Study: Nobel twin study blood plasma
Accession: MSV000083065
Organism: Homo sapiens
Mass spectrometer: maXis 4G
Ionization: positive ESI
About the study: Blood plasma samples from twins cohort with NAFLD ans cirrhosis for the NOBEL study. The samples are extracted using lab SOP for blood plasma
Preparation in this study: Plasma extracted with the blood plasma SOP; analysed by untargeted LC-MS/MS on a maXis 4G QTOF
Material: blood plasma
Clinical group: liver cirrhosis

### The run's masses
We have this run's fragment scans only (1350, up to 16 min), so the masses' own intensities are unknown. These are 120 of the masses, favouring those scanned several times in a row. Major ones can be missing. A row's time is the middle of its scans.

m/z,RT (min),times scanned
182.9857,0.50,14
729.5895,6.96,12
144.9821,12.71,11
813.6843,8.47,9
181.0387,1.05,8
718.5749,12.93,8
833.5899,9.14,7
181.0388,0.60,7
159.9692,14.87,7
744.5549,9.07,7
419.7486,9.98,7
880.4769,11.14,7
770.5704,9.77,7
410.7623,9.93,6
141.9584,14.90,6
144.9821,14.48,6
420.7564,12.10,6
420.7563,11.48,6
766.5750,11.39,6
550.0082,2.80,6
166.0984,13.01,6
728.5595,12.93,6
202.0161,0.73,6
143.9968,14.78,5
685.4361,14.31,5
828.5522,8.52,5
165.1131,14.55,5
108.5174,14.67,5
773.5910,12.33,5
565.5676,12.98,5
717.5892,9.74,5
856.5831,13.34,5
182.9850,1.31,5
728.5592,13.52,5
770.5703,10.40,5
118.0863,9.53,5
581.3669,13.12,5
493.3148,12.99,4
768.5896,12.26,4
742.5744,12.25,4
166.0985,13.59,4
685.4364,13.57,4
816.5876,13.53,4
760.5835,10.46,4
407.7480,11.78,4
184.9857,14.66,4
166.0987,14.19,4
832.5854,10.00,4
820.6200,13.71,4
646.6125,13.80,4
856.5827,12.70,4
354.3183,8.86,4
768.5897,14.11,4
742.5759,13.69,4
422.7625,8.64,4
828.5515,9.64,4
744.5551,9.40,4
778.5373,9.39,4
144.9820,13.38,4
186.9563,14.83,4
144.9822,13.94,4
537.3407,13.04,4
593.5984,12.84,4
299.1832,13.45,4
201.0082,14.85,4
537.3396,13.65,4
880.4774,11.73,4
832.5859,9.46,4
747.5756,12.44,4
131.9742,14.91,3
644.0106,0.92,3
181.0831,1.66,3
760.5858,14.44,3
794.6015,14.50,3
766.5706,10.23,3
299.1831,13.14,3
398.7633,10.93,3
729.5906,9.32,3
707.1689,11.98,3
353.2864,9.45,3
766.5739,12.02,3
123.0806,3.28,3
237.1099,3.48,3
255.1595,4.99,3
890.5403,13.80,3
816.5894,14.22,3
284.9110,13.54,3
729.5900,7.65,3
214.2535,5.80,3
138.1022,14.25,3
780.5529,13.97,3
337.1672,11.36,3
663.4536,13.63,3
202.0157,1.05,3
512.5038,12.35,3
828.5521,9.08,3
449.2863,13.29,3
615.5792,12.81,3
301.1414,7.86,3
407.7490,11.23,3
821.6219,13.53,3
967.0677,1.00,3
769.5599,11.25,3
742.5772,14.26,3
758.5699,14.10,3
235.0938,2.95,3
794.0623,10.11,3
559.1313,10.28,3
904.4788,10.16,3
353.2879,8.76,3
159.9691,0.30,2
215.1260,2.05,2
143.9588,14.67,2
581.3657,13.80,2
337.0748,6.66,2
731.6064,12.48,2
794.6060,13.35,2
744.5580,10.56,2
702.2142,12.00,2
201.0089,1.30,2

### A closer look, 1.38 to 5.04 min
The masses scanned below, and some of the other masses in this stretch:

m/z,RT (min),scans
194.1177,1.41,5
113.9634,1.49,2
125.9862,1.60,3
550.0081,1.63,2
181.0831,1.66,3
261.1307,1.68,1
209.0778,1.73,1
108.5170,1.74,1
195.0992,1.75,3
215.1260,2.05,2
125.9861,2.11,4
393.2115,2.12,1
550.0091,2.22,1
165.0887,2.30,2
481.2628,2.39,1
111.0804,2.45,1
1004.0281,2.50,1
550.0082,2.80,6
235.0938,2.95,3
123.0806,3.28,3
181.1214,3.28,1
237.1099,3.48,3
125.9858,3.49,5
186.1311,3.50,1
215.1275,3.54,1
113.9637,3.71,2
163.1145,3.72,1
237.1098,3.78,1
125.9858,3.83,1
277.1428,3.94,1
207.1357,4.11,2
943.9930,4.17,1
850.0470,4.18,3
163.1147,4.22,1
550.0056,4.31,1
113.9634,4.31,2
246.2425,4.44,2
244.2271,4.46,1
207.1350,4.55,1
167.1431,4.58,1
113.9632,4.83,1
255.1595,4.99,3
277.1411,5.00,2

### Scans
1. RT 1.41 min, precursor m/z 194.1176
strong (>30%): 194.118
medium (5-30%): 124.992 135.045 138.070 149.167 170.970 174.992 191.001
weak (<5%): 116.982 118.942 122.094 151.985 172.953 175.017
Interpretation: Best ion formula, uncertain: C11H16NO2+.

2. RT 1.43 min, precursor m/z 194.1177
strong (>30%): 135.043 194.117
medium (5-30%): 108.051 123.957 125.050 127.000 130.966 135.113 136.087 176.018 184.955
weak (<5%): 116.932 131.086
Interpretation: Composition C11H16NO2+; not identified further. This scan alone may not settle the call.

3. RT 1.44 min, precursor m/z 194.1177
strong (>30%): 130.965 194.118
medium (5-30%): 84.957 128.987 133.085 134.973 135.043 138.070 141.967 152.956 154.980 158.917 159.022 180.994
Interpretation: Composition C11H16NO2+; not identified further. This scan alone may not settle the call. Much of the strong signal is not assigned to this ion.

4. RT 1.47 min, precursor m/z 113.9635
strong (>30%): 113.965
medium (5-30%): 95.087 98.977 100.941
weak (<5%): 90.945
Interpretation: Reads as inorganic or metal-containing ion.

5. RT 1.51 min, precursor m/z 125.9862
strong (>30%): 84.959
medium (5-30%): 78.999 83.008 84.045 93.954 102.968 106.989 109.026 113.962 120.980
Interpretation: Likely calcium adduct ion: CaC3H4NO2+.

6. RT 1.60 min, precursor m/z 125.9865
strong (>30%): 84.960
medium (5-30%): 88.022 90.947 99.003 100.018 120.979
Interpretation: Reads as inorganic or metal-containing ion.

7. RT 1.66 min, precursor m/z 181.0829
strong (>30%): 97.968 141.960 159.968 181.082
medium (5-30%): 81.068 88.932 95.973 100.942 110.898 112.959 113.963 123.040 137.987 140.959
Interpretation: Reads as inorganic or metal-containing ion.

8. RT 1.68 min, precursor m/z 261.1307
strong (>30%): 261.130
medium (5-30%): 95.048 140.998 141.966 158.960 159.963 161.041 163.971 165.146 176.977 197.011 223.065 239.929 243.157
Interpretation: Best ion formula, uncertain: C10H22NaO6+. Another ion of the same compound would help confirm this.

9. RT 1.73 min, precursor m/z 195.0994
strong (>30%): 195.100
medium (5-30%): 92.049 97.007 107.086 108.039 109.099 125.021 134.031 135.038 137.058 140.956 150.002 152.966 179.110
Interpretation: Best ion formula, uncertain: C9H16NaO3+. This scan alone may not settle the call.

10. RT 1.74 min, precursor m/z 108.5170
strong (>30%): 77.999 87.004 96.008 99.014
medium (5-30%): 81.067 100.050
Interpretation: No formula scored well. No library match.

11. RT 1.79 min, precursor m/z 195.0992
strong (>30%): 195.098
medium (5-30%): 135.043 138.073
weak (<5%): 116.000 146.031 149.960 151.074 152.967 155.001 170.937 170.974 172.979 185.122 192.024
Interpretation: Best ion formula, uncertain: C9H16NaO3+. This scan alone may not settle the call.

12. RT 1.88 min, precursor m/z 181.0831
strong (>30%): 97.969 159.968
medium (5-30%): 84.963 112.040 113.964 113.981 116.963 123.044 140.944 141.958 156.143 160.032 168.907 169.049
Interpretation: Reads as inorganic or metal-containing ion. This scan alone may not settle the call.

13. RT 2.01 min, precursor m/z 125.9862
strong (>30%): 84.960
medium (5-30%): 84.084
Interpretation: Reads as inorganic or metal-containing ion.

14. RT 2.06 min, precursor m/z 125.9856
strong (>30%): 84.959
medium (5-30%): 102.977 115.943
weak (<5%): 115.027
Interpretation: Reads as inorganic or metal-containing ion.

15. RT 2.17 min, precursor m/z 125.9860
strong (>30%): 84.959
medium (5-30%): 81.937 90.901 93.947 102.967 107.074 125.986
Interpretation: Reads as inorganic or metal-containing ion.

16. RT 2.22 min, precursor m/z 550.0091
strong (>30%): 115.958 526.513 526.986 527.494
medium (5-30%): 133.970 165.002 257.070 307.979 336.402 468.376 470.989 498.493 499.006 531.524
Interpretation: Reads as inorganic or metal-containing ion.

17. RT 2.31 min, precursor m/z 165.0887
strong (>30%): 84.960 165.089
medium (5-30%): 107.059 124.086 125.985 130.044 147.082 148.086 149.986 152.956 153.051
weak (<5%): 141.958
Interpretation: Composition C8H14NaO2+; not identified further. Another ion of the same compound would help confirm this.

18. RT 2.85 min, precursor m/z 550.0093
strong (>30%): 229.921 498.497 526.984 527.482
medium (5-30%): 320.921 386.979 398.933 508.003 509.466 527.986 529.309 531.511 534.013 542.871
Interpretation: Reads as inorganic or metal-containing ion.

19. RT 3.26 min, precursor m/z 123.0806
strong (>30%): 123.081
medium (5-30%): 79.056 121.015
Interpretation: Composition C8H11O+; not identified further. This scan alone may not settle the call.

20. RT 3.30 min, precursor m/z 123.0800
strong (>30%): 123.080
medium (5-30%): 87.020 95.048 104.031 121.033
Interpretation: Best ion formula, uncertain: C8H11O+. This scan alone may not settle the call.

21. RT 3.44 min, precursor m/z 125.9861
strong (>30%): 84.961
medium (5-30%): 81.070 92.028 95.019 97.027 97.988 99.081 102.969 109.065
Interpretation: Reads as inorganic or metal-containing ion. This scan alone may not settle the call.

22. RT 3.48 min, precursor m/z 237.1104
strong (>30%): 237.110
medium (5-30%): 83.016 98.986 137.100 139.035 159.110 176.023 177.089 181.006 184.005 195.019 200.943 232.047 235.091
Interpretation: Best ion formula, uncertain: C11H18NaO4+. This scan alone may not settle the call.

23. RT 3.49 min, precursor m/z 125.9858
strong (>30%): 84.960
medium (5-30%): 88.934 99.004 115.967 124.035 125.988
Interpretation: Reads as inorganic or metal-containing ion.

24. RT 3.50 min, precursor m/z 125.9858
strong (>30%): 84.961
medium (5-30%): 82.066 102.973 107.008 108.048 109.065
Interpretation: Likely calcium adduct ion: CaC3H4NO2+.

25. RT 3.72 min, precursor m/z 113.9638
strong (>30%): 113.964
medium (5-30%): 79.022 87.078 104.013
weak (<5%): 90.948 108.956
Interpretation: Likely iron adduct ion: FeC2H4NO+. This scan alone may not settle the call.

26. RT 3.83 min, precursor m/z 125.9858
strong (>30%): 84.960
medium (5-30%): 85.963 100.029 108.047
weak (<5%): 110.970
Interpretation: Reads as inorganic or metal-containing ion.

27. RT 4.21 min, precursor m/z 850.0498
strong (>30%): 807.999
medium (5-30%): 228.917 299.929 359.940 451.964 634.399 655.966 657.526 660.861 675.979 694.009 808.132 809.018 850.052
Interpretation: No formula scored well. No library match.

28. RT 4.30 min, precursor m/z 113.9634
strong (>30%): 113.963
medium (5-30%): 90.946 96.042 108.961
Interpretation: Likely iron adduct ion: FeC2H4NO+. This scan alone may not settle the call.

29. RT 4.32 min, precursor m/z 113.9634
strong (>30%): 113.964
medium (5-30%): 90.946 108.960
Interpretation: Likely iron adduct ion: FeC2H4NO+. This scan alone may not settle the call.

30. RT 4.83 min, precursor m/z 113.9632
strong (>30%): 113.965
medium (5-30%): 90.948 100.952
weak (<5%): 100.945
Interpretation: Reads as inorganic or metal-containing ion. This scan alone may not settle the call.

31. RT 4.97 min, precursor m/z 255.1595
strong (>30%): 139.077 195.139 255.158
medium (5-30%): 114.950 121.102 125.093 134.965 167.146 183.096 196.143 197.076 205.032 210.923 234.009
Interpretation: Best ion formula, uncertain: C14H23O4+. This scan alone may not settle the call.

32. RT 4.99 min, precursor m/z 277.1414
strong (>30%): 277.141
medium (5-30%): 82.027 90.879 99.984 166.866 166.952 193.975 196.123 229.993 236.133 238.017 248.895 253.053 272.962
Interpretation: Composition C14H22NaO4+; not identified further. Another ion of the same compound would help confirm this.

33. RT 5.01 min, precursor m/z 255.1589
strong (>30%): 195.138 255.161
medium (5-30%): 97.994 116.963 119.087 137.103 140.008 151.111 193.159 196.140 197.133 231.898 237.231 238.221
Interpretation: Best ion formula, uncertain: C14H23O4+.
Fragment ions:
  255.161 = C14H23O4+ precursor
  195.138 = C12H19O2+ loss of C2H4O2
  193.159 = C13H21O+ loss of CH2O3
  151.111 = C10H15O+

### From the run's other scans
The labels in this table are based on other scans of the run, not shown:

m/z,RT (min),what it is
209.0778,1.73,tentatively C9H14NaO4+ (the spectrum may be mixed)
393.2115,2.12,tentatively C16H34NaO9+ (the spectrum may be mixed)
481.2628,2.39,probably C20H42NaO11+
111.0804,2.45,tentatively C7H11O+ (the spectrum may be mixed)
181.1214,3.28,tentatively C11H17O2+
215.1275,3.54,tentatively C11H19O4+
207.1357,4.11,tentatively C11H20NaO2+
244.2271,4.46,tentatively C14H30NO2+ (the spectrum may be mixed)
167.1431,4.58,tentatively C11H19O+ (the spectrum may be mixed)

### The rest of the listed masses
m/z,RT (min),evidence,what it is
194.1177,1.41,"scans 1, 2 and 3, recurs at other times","tentatively C11H16NO2+ (perhaps background, or a peak's tail)"
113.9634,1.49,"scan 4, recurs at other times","probably an inorganic or metal-containing ion (perhaps background, or a peak's tail)"
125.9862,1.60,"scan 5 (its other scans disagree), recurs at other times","probably a calcium adduct ion (perhaps background, or a peak's tail)"
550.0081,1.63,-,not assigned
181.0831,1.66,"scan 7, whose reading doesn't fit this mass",not assigned
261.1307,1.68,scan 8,tentatively C10H22NaO6+
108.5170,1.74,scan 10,not assigned
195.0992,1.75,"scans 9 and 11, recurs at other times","tentatively C9H16NaO3+ (perhaps background, or a peak's tail)"
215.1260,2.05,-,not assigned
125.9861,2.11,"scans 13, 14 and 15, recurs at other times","probably an inorganic or metal-containing ion (perhaps background, or a peak's tail)"
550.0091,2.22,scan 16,probably an inorganic or metal-containing ion
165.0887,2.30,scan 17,probably C8H14NaO2+
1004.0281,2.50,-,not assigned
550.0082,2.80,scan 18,probably an inorganic or metal-containing ion
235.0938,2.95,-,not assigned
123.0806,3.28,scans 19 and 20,probably C8H11O+
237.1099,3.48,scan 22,tentatively C11H18NaO4+
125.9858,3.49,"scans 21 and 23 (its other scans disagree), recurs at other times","probably an inorganic or metal-containing ion (perhaps background, or a peak's tail)"
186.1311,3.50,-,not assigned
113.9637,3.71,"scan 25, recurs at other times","probably an iron adduct ion (perhaps background, or a peak's tail)"
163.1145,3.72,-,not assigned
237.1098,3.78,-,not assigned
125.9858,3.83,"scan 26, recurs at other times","probably an inorganic or metal-containing ion (perhaps background, or a peak's tail)"
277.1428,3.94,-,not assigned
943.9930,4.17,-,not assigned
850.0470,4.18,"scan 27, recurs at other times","not assigned (perhaps background, or a peak's tail)"
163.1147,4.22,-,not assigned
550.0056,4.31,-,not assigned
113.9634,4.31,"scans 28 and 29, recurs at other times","probably an iron adduct ion (perhaps background, or a peak's tail)"
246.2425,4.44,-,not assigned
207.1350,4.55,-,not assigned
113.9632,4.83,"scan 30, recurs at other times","probably an inorganic or metal-containing ion (perhaps background, or a peak's tail)"
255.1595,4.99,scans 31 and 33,tentatively C14H23O4+
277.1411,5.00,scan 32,probably C14H22NaO4+